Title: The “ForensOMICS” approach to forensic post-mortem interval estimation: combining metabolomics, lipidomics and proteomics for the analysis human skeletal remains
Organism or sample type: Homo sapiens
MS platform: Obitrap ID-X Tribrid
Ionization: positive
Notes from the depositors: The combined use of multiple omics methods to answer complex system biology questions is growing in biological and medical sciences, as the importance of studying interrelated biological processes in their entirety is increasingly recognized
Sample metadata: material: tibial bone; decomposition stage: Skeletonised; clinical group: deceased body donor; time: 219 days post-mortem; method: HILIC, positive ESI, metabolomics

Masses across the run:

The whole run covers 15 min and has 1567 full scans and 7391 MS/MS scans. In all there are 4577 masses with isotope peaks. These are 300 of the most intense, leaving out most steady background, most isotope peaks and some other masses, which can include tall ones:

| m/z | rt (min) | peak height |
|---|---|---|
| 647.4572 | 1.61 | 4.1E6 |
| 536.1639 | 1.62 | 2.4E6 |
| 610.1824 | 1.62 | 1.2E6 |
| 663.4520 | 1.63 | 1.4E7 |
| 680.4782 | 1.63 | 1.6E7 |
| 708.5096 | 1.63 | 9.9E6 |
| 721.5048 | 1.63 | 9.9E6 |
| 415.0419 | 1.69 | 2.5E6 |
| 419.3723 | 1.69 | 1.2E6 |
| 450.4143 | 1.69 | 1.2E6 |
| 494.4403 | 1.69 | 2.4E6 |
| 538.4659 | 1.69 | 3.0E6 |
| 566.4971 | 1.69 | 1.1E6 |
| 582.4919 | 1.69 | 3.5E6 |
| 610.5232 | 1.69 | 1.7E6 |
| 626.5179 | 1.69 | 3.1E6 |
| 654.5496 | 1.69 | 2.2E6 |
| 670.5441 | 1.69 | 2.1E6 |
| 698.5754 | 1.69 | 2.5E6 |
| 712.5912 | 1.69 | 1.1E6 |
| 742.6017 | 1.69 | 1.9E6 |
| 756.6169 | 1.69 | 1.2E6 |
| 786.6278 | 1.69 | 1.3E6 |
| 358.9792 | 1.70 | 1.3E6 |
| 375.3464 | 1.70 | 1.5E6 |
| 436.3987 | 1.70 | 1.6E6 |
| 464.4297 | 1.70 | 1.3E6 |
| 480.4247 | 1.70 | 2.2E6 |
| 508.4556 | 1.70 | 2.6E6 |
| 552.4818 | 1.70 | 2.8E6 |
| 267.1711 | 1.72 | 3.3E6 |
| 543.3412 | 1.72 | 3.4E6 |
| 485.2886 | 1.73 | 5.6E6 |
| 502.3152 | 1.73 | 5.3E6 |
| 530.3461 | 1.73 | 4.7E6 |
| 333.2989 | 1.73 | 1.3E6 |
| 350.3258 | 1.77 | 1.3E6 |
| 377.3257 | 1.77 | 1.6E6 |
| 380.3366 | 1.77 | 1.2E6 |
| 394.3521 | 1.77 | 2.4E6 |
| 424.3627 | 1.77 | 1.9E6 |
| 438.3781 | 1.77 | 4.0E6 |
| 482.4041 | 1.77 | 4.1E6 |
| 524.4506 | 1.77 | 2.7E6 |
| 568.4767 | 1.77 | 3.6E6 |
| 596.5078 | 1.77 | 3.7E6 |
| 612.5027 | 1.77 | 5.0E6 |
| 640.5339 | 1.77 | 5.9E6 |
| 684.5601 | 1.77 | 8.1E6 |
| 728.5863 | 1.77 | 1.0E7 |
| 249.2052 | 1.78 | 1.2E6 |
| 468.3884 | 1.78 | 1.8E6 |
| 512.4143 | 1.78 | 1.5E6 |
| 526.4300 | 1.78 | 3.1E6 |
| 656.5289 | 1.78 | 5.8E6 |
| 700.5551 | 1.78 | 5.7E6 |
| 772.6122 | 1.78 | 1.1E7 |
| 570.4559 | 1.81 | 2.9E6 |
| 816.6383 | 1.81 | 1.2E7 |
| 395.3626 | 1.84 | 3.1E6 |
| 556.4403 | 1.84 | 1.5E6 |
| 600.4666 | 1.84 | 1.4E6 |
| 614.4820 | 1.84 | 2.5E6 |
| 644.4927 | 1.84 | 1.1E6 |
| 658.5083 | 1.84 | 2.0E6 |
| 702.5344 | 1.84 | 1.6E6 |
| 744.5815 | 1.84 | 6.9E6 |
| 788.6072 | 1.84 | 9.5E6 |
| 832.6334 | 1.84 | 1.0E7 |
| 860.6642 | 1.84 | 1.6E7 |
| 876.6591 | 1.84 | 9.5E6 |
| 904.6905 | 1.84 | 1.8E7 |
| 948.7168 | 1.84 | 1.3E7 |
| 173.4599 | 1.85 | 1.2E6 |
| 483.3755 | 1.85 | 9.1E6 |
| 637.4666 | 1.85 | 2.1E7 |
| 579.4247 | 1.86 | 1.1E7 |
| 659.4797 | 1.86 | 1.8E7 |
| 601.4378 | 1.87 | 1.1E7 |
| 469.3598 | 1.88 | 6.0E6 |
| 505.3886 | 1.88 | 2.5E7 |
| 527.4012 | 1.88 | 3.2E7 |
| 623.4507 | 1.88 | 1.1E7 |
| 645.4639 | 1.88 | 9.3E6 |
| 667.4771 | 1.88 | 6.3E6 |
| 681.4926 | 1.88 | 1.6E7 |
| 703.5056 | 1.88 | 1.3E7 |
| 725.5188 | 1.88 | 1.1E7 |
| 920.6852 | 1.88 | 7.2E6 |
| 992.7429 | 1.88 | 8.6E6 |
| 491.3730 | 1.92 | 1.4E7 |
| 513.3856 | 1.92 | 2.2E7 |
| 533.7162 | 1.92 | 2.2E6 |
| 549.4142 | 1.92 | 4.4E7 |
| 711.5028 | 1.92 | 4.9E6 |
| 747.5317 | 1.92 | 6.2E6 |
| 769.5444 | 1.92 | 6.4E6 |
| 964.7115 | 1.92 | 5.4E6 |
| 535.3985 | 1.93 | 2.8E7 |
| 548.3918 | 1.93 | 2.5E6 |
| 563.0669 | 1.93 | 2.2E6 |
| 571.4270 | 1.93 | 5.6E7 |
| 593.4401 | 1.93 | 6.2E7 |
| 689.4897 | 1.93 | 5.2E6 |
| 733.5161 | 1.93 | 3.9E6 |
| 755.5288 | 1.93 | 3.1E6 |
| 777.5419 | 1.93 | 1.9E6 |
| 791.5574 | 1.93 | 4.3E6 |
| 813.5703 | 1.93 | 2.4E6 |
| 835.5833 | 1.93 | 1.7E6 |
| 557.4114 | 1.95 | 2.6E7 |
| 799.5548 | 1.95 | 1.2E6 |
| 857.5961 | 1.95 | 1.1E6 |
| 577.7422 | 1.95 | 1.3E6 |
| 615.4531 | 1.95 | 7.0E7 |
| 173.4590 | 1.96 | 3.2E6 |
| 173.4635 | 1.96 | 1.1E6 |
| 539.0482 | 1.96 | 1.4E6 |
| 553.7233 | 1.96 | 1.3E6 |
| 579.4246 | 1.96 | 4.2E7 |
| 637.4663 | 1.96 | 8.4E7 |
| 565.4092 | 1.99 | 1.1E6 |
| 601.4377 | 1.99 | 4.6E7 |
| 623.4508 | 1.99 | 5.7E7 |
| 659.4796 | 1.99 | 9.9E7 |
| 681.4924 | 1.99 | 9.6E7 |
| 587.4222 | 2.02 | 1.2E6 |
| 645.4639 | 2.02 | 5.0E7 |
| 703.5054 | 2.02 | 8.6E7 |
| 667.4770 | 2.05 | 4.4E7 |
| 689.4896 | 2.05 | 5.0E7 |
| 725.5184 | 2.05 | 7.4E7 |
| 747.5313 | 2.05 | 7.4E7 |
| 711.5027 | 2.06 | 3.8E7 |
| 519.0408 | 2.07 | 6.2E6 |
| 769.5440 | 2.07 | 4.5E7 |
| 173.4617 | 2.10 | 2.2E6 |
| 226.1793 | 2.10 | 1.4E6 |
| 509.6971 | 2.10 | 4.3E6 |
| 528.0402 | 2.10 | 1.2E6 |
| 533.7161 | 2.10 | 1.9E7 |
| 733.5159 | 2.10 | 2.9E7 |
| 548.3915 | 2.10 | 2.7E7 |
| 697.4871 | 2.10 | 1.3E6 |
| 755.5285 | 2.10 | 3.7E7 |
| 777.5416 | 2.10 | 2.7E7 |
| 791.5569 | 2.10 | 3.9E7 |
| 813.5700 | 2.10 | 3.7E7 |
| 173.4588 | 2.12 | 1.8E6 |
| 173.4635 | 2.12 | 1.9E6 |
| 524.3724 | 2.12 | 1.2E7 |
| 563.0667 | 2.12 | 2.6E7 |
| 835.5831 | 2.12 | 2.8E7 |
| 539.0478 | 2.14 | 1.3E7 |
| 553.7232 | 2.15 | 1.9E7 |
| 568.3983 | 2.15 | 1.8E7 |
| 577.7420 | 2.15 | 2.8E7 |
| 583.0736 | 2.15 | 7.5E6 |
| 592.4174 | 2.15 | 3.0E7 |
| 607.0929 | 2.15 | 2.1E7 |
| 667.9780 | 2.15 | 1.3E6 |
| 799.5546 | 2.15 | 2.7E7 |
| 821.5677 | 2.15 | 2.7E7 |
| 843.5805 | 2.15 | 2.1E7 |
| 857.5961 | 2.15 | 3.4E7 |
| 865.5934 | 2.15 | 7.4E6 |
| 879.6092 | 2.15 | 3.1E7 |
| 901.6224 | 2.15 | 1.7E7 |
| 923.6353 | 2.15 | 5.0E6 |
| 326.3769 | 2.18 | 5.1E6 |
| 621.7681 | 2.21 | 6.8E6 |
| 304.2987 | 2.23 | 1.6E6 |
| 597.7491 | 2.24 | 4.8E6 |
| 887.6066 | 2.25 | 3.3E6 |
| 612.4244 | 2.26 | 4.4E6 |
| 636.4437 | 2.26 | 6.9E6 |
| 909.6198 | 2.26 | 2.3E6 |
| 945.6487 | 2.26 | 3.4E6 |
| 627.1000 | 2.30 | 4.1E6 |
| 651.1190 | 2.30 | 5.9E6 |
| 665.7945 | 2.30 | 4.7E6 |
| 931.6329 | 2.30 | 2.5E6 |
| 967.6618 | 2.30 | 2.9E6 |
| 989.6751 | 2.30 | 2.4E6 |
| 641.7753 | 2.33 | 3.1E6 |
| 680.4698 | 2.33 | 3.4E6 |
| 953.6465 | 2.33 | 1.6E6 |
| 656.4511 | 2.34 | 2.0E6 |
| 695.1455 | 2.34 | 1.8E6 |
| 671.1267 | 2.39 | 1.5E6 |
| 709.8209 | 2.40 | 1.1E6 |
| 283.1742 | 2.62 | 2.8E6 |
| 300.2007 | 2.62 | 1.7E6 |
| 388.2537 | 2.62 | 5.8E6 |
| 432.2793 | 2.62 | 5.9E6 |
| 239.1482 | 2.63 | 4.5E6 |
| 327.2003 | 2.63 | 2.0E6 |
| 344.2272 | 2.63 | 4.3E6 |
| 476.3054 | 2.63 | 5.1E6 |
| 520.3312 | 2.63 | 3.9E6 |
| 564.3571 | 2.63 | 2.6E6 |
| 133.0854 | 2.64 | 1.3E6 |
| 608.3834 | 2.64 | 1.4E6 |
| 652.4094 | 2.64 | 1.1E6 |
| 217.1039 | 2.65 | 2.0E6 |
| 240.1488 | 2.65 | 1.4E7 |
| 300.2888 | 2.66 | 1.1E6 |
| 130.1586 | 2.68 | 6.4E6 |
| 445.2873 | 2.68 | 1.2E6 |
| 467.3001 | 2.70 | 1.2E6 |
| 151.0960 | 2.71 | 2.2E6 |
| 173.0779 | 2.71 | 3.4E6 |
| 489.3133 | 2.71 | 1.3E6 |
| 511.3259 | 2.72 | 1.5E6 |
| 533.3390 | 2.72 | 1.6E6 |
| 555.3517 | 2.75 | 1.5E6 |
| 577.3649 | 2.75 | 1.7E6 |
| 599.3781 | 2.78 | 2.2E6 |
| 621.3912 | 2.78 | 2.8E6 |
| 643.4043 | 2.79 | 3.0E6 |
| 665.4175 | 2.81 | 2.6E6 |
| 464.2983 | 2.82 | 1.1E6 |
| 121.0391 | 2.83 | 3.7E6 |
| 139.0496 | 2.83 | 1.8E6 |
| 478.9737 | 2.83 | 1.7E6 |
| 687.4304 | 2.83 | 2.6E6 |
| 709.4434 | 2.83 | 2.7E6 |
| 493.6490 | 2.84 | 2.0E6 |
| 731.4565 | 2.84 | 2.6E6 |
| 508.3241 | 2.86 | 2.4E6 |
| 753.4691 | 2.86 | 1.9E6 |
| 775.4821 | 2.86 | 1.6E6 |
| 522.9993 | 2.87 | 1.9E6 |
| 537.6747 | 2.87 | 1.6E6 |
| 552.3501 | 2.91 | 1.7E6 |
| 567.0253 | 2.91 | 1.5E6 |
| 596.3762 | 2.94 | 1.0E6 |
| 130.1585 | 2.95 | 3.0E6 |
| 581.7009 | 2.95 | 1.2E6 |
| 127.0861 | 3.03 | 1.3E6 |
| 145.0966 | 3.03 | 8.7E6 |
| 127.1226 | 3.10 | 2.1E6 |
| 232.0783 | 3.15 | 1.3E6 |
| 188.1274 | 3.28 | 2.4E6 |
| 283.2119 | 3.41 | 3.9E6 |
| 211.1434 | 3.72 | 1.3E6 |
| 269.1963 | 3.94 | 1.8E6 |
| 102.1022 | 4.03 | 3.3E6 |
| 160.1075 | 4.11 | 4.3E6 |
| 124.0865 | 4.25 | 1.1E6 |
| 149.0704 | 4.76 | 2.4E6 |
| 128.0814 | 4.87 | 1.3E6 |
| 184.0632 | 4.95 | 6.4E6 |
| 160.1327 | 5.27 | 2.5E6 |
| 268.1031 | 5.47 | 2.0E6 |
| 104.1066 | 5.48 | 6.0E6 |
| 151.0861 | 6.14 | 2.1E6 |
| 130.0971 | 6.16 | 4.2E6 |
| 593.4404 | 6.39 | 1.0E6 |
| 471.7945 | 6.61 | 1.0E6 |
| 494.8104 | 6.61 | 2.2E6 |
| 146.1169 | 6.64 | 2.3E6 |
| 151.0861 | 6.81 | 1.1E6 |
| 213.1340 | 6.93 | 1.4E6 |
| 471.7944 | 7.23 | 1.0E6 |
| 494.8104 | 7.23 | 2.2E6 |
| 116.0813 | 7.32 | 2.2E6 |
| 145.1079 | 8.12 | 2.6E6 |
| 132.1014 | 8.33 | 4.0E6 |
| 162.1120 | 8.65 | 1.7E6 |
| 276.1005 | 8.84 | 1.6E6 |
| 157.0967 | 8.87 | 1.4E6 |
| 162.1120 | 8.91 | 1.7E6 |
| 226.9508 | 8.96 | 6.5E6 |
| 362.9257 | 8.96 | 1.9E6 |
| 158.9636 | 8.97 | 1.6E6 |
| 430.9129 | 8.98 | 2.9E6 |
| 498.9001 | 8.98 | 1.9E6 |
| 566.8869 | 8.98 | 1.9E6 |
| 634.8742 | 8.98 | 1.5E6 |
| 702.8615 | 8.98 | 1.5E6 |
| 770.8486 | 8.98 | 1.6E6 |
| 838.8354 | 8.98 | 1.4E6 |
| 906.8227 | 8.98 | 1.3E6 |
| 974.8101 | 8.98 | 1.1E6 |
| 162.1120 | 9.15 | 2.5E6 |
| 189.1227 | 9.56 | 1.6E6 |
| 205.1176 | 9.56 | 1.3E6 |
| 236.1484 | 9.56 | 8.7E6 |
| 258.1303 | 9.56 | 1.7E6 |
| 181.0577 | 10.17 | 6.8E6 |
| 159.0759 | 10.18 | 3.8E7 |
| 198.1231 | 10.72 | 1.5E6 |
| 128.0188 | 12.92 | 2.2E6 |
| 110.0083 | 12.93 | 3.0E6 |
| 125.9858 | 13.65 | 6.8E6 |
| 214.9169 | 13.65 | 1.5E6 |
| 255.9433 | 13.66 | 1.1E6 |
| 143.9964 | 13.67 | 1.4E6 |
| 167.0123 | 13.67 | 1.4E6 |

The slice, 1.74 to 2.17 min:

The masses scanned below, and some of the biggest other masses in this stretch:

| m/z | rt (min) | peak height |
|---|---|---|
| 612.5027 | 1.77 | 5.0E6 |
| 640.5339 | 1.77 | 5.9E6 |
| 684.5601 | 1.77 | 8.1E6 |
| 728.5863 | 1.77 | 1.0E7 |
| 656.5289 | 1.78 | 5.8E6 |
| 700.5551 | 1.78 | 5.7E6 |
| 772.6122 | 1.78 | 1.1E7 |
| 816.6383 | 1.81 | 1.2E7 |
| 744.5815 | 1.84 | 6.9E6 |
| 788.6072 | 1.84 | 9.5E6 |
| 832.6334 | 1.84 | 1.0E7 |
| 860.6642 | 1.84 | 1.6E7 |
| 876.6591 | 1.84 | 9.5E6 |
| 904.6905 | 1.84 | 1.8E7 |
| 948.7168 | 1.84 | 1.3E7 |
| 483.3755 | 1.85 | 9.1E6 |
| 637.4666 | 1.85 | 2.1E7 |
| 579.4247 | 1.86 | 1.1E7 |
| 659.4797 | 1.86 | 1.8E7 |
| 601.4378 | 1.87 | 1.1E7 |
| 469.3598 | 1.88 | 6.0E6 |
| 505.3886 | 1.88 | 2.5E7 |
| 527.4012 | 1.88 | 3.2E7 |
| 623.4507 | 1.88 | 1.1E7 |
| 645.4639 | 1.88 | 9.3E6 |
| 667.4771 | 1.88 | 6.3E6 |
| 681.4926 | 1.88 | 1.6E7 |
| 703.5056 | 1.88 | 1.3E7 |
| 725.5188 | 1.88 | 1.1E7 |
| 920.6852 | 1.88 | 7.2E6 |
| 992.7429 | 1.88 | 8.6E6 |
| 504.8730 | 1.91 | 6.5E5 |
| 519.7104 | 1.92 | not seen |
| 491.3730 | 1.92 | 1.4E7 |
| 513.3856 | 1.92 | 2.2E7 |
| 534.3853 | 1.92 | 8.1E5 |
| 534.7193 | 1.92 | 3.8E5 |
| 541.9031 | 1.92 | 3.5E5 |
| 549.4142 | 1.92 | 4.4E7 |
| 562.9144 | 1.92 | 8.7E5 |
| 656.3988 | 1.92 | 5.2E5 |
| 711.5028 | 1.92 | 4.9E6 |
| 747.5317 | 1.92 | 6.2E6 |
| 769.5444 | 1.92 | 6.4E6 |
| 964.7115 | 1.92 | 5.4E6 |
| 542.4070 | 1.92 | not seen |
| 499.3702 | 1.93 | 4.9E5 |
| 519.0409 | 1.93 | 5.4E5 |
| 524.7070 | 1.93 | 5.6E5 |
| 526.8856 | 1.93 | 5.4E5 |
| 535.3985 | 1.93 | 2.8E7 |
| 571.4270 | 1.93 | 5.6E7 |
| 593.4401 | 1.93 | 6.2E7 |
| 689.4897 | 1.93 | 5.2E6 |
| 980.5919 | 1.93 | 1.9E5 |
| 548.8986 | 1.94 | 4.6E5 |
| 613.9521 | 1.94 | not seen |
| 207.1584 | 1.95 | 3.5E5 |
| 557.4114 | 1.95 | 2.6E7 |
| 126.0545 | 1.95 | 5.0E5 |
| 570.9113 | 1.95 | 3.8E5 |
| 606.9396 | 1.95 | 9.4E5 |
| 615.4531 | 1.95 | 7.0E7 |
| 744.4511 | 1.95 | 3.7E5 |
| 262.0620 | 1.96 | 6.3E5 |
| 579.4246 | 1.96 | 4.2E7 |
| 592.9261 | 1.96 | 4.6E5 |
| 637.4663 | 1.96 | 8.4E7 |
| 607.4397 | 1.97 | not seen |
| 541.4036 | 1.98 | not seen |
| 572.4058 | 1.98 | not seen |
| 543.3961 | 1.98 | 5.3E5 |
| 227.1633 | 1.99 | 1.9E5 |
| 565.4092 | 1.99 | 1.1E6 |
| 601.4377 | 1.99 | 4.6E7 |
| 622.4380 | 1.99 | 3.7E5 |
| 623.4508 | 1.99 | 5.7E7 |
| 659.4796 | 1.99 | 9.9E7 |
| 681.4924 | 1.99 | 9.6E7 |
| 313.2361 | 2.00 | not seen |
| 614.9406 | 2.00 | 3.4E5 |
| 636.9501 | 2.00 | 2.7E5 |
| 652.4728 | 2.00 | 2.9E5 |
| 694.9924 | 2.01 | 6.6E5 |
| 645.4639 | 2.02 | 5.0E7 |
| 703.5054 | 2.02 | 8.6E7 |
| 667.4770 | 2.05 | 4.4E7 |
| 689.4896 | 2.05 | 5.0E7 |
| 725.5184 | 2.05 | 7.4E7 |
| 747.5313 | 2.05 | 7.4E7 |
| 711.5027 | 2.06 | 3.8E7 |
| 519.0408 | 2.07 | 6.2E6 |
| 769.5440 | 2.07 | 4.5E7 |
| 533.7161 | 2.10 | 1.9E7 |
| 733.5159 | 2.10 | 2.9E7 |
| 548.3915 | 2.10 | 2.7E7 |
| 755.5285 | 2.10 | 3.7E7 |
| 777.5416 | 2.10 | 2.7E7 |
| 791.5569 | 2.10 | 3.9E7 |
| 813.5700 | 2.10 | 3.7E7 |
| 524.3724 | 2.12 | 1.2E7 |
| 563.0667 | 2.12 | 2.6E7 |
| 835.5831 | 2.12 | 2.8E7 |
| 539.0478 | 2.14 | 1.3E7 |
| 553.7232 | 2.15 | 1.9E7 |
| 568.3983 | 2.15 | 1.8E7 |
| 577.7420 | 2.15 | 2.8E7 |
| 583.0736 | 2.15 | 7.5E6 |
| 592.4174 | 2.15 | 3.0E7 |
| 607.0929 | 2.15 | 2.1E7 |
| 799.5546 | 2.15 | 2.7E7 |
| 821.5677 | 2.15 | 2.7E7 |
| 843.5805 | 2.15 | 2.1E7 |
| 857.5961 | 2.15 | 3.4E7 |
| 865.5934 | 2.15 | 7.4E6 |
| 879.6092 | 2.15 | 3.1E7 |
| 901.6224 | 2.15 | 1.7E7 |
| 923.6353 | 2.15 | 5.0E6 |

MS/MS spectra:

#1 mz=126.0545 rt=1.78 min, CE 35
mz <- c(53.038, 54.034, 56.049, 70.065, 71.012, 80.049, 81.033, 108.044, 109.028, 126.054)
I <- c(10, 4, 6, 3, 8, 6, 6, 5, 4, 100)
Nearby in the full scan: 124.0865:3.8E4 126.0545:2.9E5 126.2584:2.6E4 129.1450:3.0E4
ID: Ion C6H8NO2+, likely [M+H]+ of C6H7NO2; structure open. Estimated probability 0.99.
Ranked candidates for C6H7NO2 [M+H]+: 2-methyl-4H-1,4-oxazepin-5-one, CC1=CNC(=O)C=CO1 (6%) | Cc1occc(=O)c1N (in silico) (4%) | Cc1c(N)occc1=O (in silico) (3%) | other (87%)
Fragment ions: 126.054 precursor | 109.028 C6H5O2+ | 108.044 C6H6NO+ | 81.033 C5H5O+ | 80.049 C5H6N+ | 71.012 C3H3O2+ | 70.065 C4H8N+ | 56.049 C3H6N+ | 54.034 C3H4N+ | 53.038 C4H5+

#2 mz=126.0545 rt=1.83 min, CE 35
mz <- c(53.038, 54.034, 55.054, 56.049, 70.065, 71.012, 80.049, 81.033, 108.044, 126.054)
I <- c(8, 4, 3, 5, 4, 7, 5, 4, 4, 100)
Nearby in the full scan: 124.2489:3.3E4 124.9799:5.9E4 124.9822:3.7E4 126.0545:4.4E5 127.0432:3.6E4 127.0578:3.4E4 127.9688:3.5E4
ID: Ion C6H8NO2+, likely [M+H]+ of C6H7NO2; structure open. Estimated probability 0.99.
Ranked candidates for C6H7NO2 [M+H]+: 2-methyl-4H-1,4-oxazepin-5-one, CC1=CNC(=O)C=CO1 (6%) | Cc1occc(=O)c1N (in silico) (4%) | Cc1c(N)occc1=O (in silico) (3%) | other (87%)
Fragment ions: 126.054 precursor | 108.044 C6H6NO+ | 81.033 C5H5O+ | 80.049 C5H6N+ | 71.012 C3H3O2+ | 70.065 C4H8N+ | 56.049 C3H6N+ | 55.054 C4H7+ | 54.034 C3H4N+ | 53.038 C4H5+

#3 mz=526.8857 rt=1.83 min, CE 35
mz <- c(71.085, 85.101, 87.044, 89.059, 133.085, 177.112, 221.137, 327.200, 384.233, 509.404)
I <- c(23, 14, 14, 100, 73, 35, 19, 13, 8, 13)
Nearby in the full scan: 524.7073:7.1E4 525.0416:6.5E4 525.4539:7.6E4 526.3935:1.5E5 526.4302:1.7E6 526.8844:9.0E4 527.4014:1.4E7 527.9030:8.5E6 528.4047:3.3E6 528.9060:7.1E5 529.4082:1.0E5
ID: No annotation. The spectrum may be mixed.

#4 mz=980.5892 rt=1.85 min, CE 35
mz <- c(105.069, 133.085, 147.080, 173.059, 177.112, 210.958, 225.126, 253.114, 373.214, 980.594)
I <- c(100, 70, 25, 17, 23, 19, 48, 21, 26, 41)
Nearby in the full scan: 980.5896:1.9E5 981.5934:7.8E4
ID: Tentative composition C47H91KNO17+. This ion alone may not settle the call. Estimated probability 0.65.
Fragment ions: 980.594 precursor | 373.214 C26H29O2+ | 225.126 C16H17O+ | 177.112 C8H17O4+ | 173.059 C11H9O2+ | 147.080 C10H11O+ | 133.085 C6H13O3+ | 105.069 C8H9+

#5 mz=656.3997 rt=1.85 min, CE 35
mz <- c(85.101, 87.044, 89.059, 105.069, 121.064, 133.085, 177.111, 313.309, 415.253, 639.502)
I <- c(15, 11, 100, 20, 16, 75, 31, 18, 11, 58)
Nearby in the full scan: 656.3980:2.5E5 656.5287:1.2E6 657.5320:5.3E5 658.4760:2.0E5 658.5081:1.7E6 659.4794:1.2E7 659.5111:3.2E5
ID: Ion C34H58NO11+, likely [M+NH4]+ of C34H54O11; structure open. This scan alone may not settle the call. Estimated probability 0.90. The spectrum may be mixed.
Ranked candidates for C34H54O11 [M+NH4]+: CC(c1ccccc1)c1ccc(OCCOCCOCCOCCOCCOCCOCCOCCOCCOCCO)cc1 (in silico) (7%) | CC(c1ccccc1)c1ccccc1OCCOCCOCCOCCOCCOCCOCCOCCOCCOCCO (in silico) (3%) | other (90%)
Fragment ions: 415.253 C18H39O10+ | 313.309 C20H41O2+ | 177.111 C8H17O4+ | 133.085 C6H13O3+ | 121.064 C8H9O+ | 105.069 C8H9+ | 89.059 C4H9O2+ | 87.044 C4H7O2+ | 85.101 C6H13+

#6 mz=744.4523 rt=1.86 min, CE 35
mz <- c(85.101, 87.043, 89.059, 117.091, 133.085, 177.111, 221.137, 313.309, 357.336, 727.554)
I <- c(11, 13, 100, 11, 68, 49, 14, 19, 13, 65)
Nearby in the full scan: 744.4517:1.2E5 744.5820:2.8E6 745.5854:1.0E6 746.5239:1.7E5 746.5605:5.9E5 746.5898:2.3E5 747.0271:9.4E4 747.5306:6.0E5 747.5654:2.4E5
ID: Ion C38H66NO13+, likely [M+NH4]+ of C38H62O13; structure open. This scan alone may not settle the call. Estimated probability 0.82. The spectrum may be mixed.
Fragment ions: 313.309 C20H41O2+ | 221.137 C10H21O5+ | 177.111 C8H17O4+ | 133.085 C6H13O3+ | 117.091 C6H13O2+ | 89.059 C4H9O2+ | 87.043 C4H7O2+ | 85.101 C6H13+

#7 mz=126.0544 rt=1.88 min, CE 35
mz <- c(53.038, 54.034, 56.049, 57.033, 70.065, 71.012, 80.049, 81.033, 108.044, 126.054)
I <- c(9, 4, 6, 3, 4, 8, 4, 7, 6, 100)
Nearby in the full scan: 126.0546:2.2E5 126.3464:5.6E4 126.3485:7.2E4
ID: Ion C6H8NO2+, likely [M+H]+ of C6H7NO2; structure open. Estimated probability 0.99.
Ranked candidates for C6H7NO2 [M+H]+: 2-methyl-4H-1,4-oxazepin-5-one, CC1=CNC(=O)C=CO1 (6%) | Cc1occc(=O)c1N (in silico) (4%) | Cc1c(N)occc1=O (in silico) (3%) | other (87%)
Fragment ions: 126.054 precursor | 108.044 C6H6NO+ | 81.033 C5H5O+ | 80.049 C5H6N+ | 71.012 C3H3O2+ | 70.065 C4H8N+ | 57.033 C3H5O+ | 56.049 C3H6N+ | 54.034 C3H4N+ | 53.038 C4H5+

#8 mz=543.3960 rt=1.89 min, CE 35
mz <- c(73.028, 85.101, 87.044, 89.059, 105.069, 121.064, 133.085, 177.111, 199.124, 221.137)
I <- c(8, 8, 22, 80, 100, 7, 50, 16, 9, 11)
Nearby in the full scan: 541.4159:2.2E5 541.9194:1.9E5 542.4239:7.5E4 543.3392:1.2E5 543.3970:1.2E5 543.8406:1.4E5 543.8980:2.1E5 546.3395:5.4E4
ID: Likely multiply charged ion. This ion alone may not settle the call. Estimated probability 0.90. The spectrum may be mixed.

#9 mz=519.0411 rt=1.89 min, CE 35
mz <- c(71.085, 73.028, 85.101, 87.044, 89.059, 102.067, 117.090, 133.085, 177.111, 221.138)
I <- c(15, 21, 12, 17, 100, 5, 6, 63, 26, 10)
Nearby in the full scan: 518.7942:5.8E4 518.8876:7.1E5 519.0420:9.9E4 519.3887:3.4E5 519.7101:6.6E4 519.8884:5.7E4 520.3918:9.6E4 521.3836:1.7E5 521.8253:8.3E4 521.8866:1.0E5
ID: Likely multiply charged ion. This ion alone may not settle the call. Estimated probability 0.90. The spectrum may be mixed.

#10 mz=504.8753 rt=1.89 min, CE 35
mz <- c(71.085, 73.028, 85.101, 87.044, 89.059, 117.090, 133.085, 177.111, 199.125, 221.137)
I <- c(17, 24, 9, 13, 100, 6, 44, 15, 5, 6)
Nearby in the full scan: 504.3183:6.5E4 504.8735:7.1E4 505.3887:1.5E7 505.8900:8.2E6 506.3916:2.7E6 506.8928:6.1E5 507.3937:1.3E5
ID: No confident match or formula. The spectrum may be mixed.

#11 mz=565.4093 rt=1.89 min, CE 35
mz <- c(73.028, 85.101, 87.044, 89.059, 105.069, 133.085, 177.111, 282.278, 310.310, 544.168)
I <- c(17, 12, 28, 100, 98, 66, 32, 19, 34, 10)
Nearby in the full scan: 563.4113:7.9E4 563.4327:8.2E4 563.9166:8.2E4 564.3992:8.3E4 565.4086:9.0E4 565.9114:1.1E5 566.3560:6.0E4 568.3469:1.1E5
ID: Likely multiply charged ion. This ion alone may not settle the call. Estimated probability 0.90. The spectrum may be mixed.

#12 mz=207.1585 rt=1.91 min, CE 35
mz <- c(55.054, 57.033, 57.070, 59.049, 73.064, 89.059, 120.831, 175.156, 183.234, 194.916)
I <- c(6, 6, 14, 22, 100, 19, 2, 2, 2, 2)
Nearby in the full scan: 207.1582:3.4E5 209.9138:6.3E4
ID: Ion C10H23O4+, likely [M+H]+ of C10H22O4; structure open. Estimated probability 0.98. Likely class: Organooxygen compounds.
Ranked candidates for C10H22O4 [M+H]+: COCC(C)OCC(C)OCC(C)O (23%) | 3-[3-(3-methoxypropoxy)propoxy]propan-1-ol, COCCCOCCCOCCCO (5%) | 1-[1-(2-methoxypropoxy)propan-2-yloxy]propan-2-ol, COC(C)COCC(C)OCC(C)O (3%) | other (69%)
Fragment ions: 89.059 C4H9O2+ | 73.064 C4H9O+ | 59.049 C3H7O+ | 57.070 C4H9+ | 57.033 C3H5O+ | 55.054 C4H7+

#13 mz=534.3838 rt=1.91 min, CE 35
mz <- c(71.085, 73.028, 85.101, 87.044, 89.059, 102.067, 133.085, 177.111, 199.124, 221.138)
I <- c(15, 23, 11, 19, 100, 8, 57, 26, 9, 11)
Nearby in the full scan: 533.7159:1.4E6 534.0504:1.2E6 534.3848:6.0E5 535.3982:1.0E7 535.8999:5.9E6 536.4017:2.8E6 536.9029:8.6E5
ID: Unassigned. The spectrum may be mixed.

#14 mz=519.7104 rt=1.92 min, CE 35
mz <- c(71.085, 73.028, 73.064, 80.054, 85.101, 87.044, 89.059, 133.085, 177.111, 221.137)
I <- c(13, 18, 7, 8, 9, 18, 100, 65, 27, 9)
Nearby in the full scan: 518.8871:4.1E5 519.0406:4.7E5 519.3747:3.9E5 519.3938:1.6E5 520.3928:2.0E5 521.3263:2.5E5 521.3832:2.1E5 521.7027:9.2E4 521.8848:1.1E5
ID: Not annotated.

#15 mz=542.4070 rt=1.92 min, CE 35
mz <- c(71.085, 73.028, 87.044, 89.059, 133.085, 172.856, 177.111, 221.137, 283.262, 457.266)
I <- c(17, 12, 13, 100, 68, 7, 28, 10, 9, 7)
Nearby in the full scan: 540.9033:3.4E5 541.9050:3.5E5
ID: Unknown.

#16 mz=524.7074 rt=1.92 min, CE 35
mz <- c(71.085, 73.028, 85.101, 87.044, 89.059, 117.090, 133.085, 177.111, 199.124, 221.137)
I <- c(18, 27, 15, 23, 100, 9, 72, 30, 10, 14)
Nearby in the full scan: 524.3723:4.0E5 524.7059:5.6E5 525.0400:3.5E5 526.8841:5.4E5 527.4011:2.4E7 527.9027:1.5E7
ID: Unassigned. The spectrum may be mixed.

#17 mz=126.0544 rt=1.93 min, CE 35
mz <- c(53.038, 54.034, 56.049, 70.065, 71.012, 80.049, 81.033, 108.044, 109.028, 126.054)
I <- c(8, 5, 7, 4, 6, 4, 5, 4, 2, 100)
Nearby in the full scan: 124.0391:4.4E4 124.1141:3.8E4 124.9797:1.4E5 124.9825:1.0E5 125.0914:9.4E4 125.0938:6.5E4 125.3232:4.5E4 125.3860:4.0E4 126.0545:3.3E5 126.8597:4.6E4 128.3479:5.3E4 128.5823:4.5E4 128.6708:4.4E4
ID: Ion C6H8NO2+, likely [M+H]+ of C6H7NO2; structure open. Estimated probability 0.99.
Ranked candidates for C6H7NO2 [M+H]+: 2-methyl-4H-1,4-oxazepin-5-one, CC1=CNC(=O)C=CO1 (6%) | Cc1occc(=O)c1N (in silico) (4%) | Cc1c(N)occc1=O (in silico) (3%) | other (87%)
Fragment ions: 126.054 precursor | 109.028 C6H5O2+ | 108.044 C6H6NO+ | 81.033 C5H5O+ | 80.049 C5H6N+ | 71.012 C3H3O2+ | 70.065 C4H8N+ | 56.049 C3H6N+ | 54.034 C3H4N+ | 53.038 C4H5+

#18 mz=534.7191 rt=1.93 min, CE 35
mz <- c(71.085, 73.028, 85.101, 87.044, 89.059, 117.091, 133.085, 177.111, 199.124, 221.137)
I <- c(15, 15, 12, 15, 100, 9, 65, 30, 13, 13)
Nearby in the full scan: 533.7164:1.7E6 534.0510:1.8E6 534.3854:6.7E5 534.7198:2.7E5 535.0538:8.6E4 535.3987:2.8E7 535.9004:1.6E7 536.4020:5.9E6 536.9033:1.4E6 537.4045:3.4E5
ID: No confident match or formula. The spectrum may be mixed.

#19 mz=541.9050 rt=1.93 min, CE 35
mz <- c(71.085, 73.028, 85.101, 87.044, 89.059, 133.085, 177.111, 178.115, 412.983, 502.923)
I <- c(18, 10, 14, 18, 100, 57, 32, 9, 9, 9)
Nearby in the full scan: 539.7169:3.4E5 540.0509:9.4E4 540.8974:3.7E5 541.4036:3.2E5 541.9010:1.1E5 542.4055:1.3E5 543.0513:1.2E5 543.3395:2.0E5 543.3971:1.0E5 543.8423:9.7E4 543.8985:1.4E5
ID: No confident match or formula. The spectrum may be mixed.

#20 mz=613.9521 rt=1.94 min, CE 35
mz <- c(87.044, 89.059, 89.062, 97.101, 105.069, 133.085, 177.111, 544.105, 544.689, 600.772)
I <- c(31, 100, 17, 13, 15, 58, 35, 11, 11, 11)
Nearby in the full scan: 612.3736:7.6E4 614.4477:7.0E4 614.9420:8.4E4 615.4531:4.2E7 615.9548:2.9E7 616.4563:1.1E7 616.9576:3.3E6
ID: No confident match or formula.

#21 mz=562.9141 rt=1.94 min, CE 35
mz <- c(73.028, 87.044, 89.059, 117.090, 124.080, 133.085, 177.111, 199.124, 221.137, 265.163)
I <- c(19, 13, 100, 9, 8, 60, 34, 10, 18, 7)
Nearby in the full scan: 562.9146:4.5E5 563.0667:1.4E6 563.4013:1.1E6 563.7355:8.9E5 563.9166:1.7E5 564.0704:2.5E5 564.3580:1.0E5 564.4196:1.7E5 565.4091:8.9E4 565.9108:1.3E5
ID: No confident match or formula. The spectrum may be mixed.

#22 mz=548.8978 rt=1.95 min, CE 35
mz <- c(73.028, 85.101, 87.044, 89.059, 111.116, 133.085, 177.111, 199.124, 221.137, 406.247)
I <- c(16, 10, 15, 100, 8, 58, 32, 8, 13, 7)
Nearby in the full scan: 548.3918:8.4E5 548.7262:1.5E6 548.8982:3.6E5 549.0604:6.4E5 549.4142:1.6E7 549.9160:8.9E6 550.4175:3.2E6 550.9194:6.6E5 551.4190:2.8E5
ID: Unassigned. The spectrum may be mixed.

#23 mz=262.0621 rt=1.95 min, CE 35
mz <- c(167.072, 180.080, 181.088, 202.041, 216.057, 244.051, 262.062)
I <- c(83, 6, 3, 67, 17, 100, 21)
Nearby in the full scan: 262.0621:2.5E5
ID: [M+H]+ of C14H12ClNO2, probably 3-(4-chlorophenyl)-3-pyridin-2-ylpropanoic acid, O=C(O)CC(c1ccc(Cl)cc1)c1ccccn1. Estimated probability 0.79. Likely class: Phenylpropanoic acids.
Ranked candidates for C14H12ClNO2 [M+H]+: 3-(4-chlorophenyl)-3-pyridin-2-ylpropanoic acid, O=C(O)CC(c1ccc(Cl)cc1)c1ccccn1 (79%) | other (21%)
Fragment ions: 262.062 precursor | 244.051 C14H11ClNO+ | 216.057 C13H11ClN+ | 202.041 C12H9ClN+ from *C(c1ccc(Cl)cc1)c1ccccn1 | 180.080 C13H10N+ | 167.072 C12H9N+•

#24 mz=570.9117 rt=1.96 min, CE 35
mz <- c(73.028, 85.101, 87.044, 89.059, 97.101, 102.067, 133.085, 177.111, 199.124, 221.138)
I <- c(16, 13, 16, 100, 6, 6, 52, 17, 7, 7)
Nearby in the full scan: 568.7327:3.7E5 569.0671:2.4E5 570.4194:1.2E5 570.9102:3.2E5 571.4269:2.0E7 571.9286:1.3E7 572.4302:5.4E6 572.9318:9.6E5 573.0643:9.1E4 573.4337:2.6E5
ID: Unknown. The spectrum may be mixed.

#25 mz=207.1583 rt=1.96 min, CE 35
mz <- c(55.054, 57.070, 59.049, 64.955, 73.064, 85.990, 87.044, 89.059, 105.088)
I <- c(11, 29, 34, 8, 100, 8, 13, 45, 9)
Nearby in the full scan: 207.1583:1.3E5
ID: Ion C10H23O4+, likely [M+H]+ of C10H22O4; structure open. Estimated probability 0.96. Likely class: Organooxygen compounds.
Ranked candidates for C10H22O4 [M+H]+: COCC(C)OCC(C)OCC(C)O (23%) | 3-[3-(3-methoxypropoxy)propoxy]propan-1-ol, COCCCOCCCOCCCO (5%) | 1-[1-(2-methoxypropoxy)propan-2-yloxy]propan-2-ol, COC(C)COCC(C)OCC(C)O (3%) | other (69%)
Fragment ions: 89.059 C4H9O2+ | 87.044 C4H7O2+ | 73.064 C4H9O+ | 59.049 C3H7O+ | 57.070 C4H9+ | 55.054 C4H7+

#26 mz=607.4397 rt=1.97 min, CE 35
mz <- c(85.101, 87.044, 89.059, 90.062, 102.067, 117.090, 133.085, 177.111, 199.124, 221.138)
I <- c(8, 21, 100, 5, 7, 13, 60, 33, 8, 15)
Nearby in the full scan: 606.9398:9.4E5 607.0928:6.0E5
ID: Candidate ion formulas, none certain: C32H63O10+ 0.80. If right, neutral C32H62O10, [M+H]+. If C32H63O10+: peaks explained: 221.138 C10H21O5+, 177.111 C8H17O4+, 133.085 C6H13O3+, 117.090 C6H13O2+, 89.059 C4H9O2+, 87.044 C4H7O2+, 85.101 C6H13+.

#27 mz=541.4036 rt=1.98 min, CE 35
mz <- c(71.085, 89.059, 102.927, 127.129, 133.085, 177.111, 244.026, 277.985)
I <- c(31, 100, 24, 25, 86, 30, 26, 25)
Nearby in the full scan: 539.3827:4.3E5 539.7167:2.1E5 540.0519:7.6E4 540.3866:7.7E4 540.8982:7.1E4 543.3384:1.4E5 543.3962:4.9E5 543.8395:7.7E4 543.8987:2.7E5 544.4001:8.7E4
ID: Unknown.

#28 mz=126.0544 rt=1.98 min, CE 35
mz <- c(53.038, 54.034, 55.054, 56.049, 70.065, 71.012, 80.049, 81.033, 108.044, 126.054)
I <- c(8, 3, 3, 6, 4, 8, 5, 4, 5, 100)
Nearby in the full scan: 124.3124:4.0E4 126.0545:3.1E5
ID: Ion C6H8NO2+, likely [M+H]+ of C6H7NO2; structure open. Estimated probability 0.99.
Ranked candidates for C6H7NO2 [M+H]+: 2-methyl-4H-1,4-oxazepin-5-one, CC1=CNC(=O)C=CO1 (6%) | Cc1occc(=O)c1N (in silico) (4%) | Cc1c(N)occc1=O (in silico) (3%) | other (87%)
Fragment ions: 126.054 precursor | 108.044 C6H6NO+ | 81.033 C5H5O+ | 80.049 C5H6N+ | 71.012 C3H3O2+ | 70.065 C4H8N+ | 56.049 C3H6N+ | 55.054 C4H7+ | 54.034 C3H4N+ | 53.038 C4H5+

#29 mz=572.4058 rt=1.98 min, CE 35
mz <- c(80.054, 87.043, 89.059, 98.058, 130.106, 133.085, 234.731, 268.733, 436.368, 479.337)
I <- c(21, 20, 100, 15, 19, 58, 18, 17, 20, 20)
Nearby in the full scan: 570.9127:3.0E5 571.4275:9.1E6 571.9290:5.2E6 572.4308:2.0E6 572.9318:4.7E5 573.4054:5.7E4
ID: Tentative composition C31H59NO6P+. Estimated probability 0.52.
Fragment ions: 87.043 C4H7O2+

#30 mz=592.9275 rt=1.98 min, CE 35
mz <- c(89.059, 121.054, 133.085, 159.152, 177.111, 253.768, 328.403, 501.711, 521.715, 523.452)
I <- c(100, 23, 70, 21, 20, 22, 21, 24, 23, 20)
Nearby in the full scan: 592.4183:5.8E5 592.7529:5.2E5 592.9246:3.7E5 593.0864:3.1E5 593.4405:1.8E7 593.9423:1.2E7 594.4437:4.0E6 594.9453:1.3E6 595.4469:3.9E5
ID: Unassigned. The spectrum may be mixed.

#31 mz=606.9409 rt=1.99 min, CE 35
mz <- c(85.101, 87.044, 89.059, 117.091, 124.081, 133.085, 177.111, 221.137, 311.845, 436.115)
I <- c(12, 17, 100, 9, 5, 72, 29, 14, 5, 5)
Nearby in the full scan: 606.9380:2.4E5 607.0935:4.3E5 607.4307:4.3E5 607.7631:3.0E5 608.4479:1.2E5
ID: No confident match or formula. The spectrum may be mixed.

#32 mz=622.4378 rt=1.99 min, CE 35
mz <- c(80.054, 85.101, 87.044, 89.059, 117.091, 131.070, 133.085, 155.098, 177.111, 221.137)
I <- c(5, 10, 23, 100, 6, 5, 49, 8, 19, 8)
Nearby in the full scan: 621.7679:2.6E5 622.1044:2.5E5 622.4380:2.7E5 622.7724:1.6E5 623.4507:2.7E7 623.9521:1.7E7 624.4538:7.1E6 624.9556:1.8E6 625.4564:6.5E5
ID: Unassigned. The spectrum may be mixed.

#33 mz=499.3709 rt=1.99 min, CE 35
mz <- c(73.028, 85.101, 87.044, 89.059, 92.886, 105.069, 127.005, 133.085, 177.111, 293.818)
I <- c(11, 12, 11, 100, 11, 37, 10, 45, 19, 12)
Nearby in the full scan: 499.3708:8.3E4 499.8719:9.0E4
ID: Unknown. The spectrum may be mixed.

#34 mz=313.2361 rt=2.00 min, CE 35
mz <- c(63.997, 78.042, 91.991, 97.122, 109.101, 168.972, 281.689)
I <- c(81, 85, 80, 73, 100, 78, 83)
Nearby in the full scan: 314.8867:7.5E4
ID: Ion C18H33O4+, likely [M+H]+ of C18H32O4; structure open. Much of the strong signal is not assigned to this ion.

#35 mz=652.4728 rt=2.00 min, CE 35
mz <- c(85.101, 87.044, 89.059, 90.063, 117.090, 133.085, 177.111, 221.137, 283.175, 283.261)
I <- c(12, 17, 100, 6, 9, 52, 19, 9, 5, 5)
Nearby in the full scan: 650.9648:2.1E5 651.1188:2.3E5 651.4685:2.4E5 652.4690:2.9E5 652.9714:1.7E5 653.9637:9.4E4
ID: No annotation.

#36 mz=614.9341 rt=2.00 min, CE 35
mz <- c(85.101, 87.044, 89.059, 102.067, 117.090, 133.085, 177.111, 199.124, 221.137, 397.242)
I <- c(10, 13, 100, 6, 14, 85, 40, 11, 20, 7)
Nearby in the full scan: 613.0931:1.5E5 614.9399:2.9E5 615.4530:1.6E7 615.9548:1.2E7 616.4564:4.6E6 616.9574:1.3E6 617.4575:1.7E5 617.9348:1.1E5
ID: Unassigned. The spectrum may be mixed.

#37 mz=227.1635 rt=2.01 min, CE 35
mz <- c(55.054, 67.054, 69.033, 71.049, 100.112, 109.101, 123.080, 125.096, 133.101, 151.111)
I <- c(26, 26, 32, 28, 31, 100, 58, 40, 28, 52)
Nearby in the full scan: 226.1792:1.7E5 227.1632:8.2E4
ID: Ion C13H23O3+, likely [M+H]+ of C13H22O3; structure open. Estimated probability 0.95.
Fragment ions: 151.111 C10H15O+ | 133.101 C10H13+ | 125.096 C8H13O+ | 123.080 C8H11O+ | 109.101 C8H13+ | 71.049 C4H7O+ | 69.033 C4H5O+ | 67.054 C5H7+ | 55.054 C4H7+

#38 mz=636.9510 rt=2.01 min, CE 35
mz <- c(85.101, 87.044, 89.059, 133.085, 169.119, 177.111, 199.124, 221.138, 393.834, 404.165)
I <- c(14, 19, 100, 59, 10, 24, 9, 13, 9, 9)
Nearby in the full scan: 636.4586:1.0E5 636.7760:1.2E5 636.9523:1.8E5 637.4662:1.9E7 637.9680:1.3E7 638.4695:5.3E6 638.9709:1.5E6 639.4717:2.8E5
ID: Unknown. The spectrum may be mixed.

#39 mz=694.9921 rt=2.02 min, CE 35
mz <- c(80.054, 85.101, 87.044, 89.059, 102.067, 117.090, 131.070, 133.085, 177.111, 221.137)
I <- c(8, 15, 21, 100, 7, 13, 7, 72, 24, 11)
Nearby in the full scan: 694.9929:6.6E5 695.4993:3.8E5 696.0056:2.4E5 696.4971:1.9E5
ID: No confident match or formula.

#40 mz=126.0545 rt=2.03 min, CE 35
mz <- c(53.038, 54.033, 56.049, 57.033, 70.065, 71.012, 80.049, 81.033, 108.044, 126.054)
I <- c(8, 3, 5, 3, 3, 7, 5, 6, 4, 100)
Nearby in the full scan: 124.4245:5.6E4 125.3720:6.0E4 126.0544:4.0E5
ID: Ion C6H8NO2+, likely [M+H]+ of C6H7NO2; structure open. Estimated probability 0.98.
Ranked candidates for C6H7NO2 [M+H]+: 2-methyl-4H-1,4-oxazepin-5-one, CC1=CNC(=O)C=CO1 (6%) | Cc1occc(=O)c1N (in silico) (4%) | Cc1c(N)occc1=O (in silico) (3%) | other (87%)
Fragment ions: 126.054 precursor | 108.044 C6H6NO+ | 81.033 C5H5O+ | 80.049 C5H6N+ | 71.012 C3H3O2+ | 70.065 C4H8N+ | 57.033 C3H5O+ | 56.049 C3H6N+ | 54.033 C3H4N+ | 53.038 C4H5+

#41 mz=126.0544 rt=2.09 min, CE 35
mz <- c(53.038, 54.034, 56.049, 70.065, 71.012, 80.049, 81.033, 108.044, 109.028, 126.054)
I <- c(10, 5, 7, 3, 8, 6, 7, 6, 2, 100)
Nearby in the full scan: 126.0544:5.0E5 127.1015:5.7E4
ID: Ion C6H8NO2+, likely [M+H]+ of C6H7NO2; structure open. Estimated probability 0.99.
Ranked candidates for C6H7NO2 [M+H]+: 2-methyl-4H-1,4-oxazepin-5-one, CC1=CNC(=O)C=CO1 (6%) | Cc1occc(=O)c1N (in silico) (4%) | Cc1c(N)occc1=O (in silico) (3%) | other (87%)
Fragment ions: 126.054 precursor | 109.028 C6H5O2+ | 108.044 C6H6NO+ | 81.033 C5H5O+ | 80.049 C5H6N+ | 71.012 C3H3O2+ | 70.065 C4H8N+ | 56.049 C3H6N+ | 54.034 C3H4N+ | 53.038 C4H5+

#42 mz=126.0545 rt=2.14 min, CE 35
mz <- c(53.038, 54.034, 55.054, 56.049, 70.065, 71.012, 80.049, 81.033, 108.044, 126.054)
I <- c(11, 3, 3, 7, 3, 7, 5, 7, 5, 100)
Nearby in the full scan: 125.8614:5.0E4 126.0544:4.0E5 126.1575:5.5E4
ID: Ion C6H8NO2+, likely [M+H]+ of C6H7NO2; structure open. Estimated probability 0.99.
Ranked candidates for C6H7NO2 [M+H]+: 2-methyl-4H-1,4-oxazepin-5-one, CC1=CNC(=O)C=CO1 (6%) | Cc1occc(=O)c1N (in silico) (4%) | Cc1c(N)occc1=O (in silico) (3%) | other (87%)
Fragment ions: 126.054 precursor | 108.044 C6H6NO+ | 81.033 C5H5O+ | 80.049 C5H6N+ | 71.012 C3H3O2+ | 70.065 C4H8N+ | 56.049 C3H6N+ | 55.054 C4H7+ | 54.034 C3H4N+ | 53.038 C4H5+

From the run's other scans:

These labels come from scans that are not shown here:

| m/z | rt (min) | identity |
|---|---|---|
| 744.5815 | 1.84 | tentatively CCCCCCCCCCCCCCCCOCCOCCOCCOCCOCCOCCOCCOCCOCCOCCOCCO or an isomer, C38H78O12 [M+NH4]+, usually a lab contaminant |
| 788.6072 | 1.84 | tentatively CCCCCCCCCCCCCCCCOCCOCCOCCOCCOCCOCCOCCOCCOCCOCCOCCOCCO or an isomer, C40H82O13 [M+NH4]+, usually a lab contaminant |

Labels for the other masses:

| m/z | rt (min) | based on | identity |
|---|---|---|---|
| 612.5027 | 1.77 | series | probably a PEG-type polymer or detergent, one of a series with steps of C2H4O |
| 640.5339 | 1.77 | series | probably a PEG-type polymer or detergent, one of a series with steps of C2H4O |
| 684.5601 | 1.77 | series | probably a PEG-type polymer or detergent, one of a series with steps of C2H4O |
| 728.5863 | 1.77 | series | probably a PEG-type polymer or detergent, one of a series with steps of C2H4O |
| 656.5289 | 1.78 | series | probably a PEG-type polymer or detergent, one of a series with steps of C2H4O |
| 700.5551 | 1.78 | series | probably a PEG-type polymer or detergent, one of a series with steps of C2H4O |
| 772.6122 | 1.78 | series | probably a PEG-type polymer or detergent, one of a series with steps of C2H4O |
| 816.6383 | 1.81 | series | probably a PEG-type polymer or detergent, one of a series with steps of C2H4O |
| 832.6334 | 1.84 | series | probably a PEG-type polymer or detergent, one of a series with steps of C2H4O |
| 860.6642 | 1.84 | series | probably a PEG-type polymer or detergent, one of a series with steps of C2H4O |
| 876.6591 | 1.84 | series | probably a PEG-type polymer or detergent, one of a series with steps of C2H4O |
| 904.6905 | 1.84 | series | probably a PEG-type polymer or detergent, one of a series with steps of C2H4O |
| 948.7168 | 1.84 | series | probably a PEG-type polymer or detergent, one of a series with steps of C2H4O |
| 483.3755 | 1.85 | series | probably a PEG-type polymer or detergent, one of a series with steps of C2H4O |
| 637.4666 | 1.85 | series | probably a PEG-type polymer or detergent, one of a series with steps of C2H4O |
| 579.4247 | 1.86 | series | probably a PEG-type polymer or detergent, one of a series with steps of C2H4O |
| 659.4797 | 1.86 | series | probably a PEG-type polymer or detergent, one of a series with steps of C2H4O |
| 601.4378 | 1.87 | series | probably a PEG-type polymer or detergent, one of a series with steps of C2H4O |
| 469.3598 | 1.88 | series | probably a PEG-type polymer or detergent, one of a series with steps of C2H4O |
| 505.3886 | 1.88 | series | probably a PEG-type polymer or detergent, one of a series with steps of C2H4O |
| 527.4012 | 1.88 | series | probably a PEG-type polymer or detergent, one of a series with steps of C2H4O |
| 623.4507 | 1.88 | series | probably a PEG-type polymer or detergent, one of a series with steps of C2H4O |
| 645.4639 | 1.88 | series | probably a PEG-type polymer or detergent, one of a series with steps of C2H4O |
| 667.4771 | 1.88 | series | probably a PEG-type polymer or detergent, one of a series with steps of C2H4O |
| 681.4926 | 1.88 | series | probably a PEG-type polymer or detergent, one of a series with steps of C2H4O |
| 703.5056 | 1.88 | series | probably a PEG-type polymer or detergent, one of a series with steps of C2H4O |
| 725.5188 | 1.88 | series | probably a PEG-type polymer or detergent, one of a series with steps of C2H4O |
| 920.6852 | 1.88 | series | probably a PEG-type polymer or detergent, one of a series with steps of C2H4O |
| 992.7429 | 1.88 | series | probably a PEG-type polymer or detergent, one of a series with steps of C2H4O |
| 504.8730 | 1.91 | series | probably a PEG-type polymer or detergent, one of a series with steps of C2H4O |
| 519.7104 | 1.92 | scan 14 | no label |
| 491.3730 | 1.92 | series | probably a PEG-type polymer or detergent, one of a series with steps of C2H4O |
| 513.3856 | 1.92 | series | probably a PEG-type polymer or detergent, one of a series with steps of C2H4O |
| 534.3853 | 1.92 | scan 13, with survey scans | probably an isotope peak of 533.7162 |
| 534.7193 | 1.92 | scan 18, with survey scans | probably an isotope peak of 533.7162 |
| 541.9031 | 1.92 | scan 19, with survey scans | probably an isotope peak of 540.9006 |
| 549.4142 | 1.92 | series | probably a PEG-type polymer or detergent, one of a series with steps of C2H4O |
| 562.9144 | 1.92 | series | probably a PEG-type polymer or detergent, one of a series with steps of C2H4O |
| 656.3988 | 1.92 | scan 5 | probably C34H54O11 [M+NH4]+ (the spectrum may be mixed), in a PEG-type series, so probably a contaminant |
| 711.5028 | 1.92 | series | probably a PEG-type polymer or detergent, one of a series with steps of C2H4O |
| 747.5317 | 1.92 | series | probably a PEG-type polymer or detergent, one of a series with steps of C2H4O |
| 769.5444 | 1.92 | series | probably a PEG-type polymer or detergent, one of a series with steps of C2H4O |
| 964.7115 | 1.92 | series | probably a PEG-type polymer or detergent, one of a series with steps of C2H4O |
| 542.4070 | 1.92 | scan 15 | no label |
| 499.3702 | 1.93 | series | probably a PEG-type polymer or detergent, one of a series with steps of C2H4O |
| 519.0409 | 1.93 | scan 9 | probably a multiply charged ion, in a PEG-type series, so probably a contaminant |
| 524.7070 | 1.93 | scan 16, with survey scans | probably an isotope peak of 524.3726 |
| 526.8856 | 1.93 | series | probably a PEG-type polymer or detergent, one of a series with steps of C2H4O |
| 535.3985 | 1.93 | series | probably a PEG-type polymer or detergent, one of a series with steps of C2H4O |
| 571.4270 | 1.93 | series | probably a PEG-type polymer or detergent, one of a series with steps of C2H4O |
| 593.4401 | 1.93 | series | probably a PEG-type polymer or detergent, one of a series with steps of C2H4O |
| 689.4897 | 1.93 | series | probably a PEG-type polymer or detergent, one of a series with steps of C2H4O |
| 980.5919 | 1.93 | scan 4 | tentatively C47H91KNO17+, in a PEG-type series, so probably a contaminant |
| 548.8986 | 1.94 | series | probably a PEG-type polymer or detergent, one of a series with steps of C2H4O |
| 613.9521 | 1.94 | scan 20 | no label |
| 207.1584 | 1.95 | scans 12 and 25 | probably C10H22O4 [M+H]+ |
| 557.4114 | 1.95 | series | probably a PEG-type polymer or detergent, one of a series with steps of C2H4O |
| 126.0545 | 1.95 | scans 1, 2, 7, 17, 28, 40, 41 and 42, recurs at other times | probably C6H7NO2 [M+H]+ (perhaps background, or a peak's tail) |
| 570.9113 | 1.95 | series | probably a PEG-type polymer or detergent, one of a series with steps of C2H4O |
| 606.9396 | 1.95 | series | probably a PEG-type polymer or detergent, one of a series with steps of C2H4O |
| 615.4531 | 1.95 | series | probably a PEG-type polymer or detergent, one of a series with steps of C2H4O |
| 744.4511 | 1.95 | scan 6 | probably C38H62O13 [M+NH4]+ (the spectrum may be mixed), in a PEG-type series, so probably a contaminant |
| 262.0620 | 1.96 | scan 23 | likely 3-(4-chlorophenyl)-3-pyridin-2-ylpropanoic acid, C14H12ClNO2 [M+H]+ |
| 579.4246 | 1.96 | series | probably a PEG-type polymer or detergent, one of a series with steps of C2H4O |
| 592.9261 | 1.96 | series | probably a PEG-type polymer or detergent, one of a series with steps of C2H4O |
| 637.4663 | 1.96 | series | probably a PEG-type polymer or detergent, one of a series with steps of C2H4O |
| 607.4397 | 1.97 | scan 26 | no label |
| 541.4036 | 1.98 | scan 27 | no label |
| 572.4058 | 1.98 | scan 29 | tentatively C31H59NO6P+ (not in the survey scan, so doubtful) |
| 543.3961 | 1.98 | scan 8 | probably a multiply charged ion, in a PEG-type series, so probably a contaminant |
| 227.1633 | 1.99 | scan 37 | probably C13H22O3 [M+H]+ |
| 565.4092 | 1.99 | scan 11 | probably a multiply charged ion, in a PEG-type series, so probably a contaminant |
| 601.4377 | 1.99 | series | probably a PEG-type polymer or detergent, one of a series with steps of C2H4O |
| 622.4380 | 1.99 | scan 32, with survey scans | probably an isotope peak of 621.7684 |
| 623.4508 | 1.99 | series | probably a PEG-type polymer or detergent, one of a series with steps of C2H4O |
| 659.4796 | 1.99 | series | probably a PEG-type polymer or detergent, one of a series with steps of C2H4O |
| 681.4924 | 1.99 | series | probably a PEG-type polymer or detergent, one of a series with steps of C2H4O |
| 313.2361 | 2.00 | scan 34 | probably C18H32O4 [M+H]+ (the spectrum may be mixed) (not in the survey scan, so doubtful) |
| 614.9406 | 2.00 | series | probably a PEG-type polymer or detergent, one of a series with steps of C2H4O |
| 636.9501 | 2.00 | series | probably a PEG-type polymer or detergent, one of a series with steps of C2H4O |
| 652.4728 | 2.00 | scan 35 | no label |
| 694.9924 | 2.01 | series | probably a PEG-type polymer or detergent, one of a series with steps of C2H4O |
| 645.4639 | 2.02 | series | probably a PEG-type polymer or detergent, one of a series with steps of C2H4O |
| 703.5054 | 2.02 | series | probably a PEG-type polymer or detergent, one of a series with steps of C2H4O |
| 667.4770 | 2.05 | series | probably a PEG-type polymer or detergent, one of a series with steps of C2H4O |
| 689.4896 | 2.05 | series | probably a PEG-type polymer or detergent, one of a series with steps of C2H4O |
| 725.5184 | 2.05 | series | probably a PEG-type polymer or detergent, one of a series with steps of C2H4O |
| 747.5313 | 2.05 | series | probably a PEG-type polymer or detergent, one of a series with steps of C2H4O |
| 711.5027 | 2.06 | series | probably a PEG-type polymer or detergent, one of a series with steps of C2H4O |
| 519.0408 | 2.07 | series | probably a PEG-type polymer or detergent, one of a series with steps of C2H4O |
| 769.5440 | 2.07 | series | probably a PEG-type polymer or detergent, one of a series with steps of C2H4O |
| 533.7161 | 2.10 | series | probably a PEG-type polymer or detergent, one of a series with steps of C2H4O |
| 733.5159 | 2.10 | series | probably a PEG-type polymer or detergent, one of a series with steps of C2H4O |
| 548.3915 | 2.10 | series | probably a PEG-type polymer or detergent, one of a series with steps of C2H4O |
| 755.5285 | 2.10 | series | probably a PEG-type polymer or detergent, one of a series with steps of C2H4O |
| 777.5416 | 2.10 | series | probably a PEG-type polymer or detergent, one of a series with steps of C2H4O |
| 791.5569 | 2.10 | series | probably a PEG-type polymer or detergent, one of a series with steps of C2H4O |
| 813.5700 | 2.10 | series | probably a PEG-type polymer or detergent, one of a series with steps of C2H4O |
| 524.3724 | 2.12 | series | probably a PEG-type polymer or detergent, one of a series with steps of C2H4O |
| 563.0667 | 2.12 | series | probably a PEG-type polymer or detergent, one of a series with steps of C2H4O |
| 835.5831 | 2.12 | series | probably a PEG-type polymer or detergent, one of a series with steps of C2H4O |
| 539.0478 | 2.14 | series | probably a PEG-type polymer or detergent, one of a series with steps of C2H4O |
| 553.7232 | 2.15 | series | probably a PEG-type polymer or detergent, one of a series with steps of C2H4O |
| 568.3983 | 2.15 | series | probably a PEG-type polymer or detergent, one of a series with steps of C2H4O |
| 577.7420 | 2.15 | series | probably a PEG-type polymer or detergent, one of a series with steps of C2H4O |
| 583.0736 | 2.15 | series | probably a PEG-type polymer or detergent, one of a series with steps of C2H4O |
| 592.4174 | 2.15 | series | probably a PEG-type polymer or detergent, one of a series with steps of C2H4O |
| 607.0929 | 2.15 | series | probably a PEG-type polymer or detergent, one of a series with steps of C2H4O |
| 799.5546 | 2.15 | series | probably a PEG-type polymer or detergent, one of a series with steps of C2H4O |
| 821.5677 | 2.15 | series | probably a PEG-type polymer or detergent, one of a series with steps of C2H4O |
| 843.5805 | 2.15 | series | probably a PEG-type polymer or detergent, one of a series with steps of C2H4O |
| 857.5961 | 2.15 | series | probably a PEG-type polymer or detergent, one of a series with steps of C2H4O |
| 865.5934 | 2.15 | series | probably a PEG-type polymer or detergent, one of a series with steps of C2H4O |
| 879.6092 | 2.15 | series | probably a PEG-type polymer or detergent, one of a series with steps of C2H4O |
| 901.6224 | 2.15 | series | probably a PEG-type polymer or detergent, one of a series with steps of C2H4O |
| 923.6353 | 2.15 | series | probably a PEG-type polymer or detergent, one of a series with steps of C2H4O |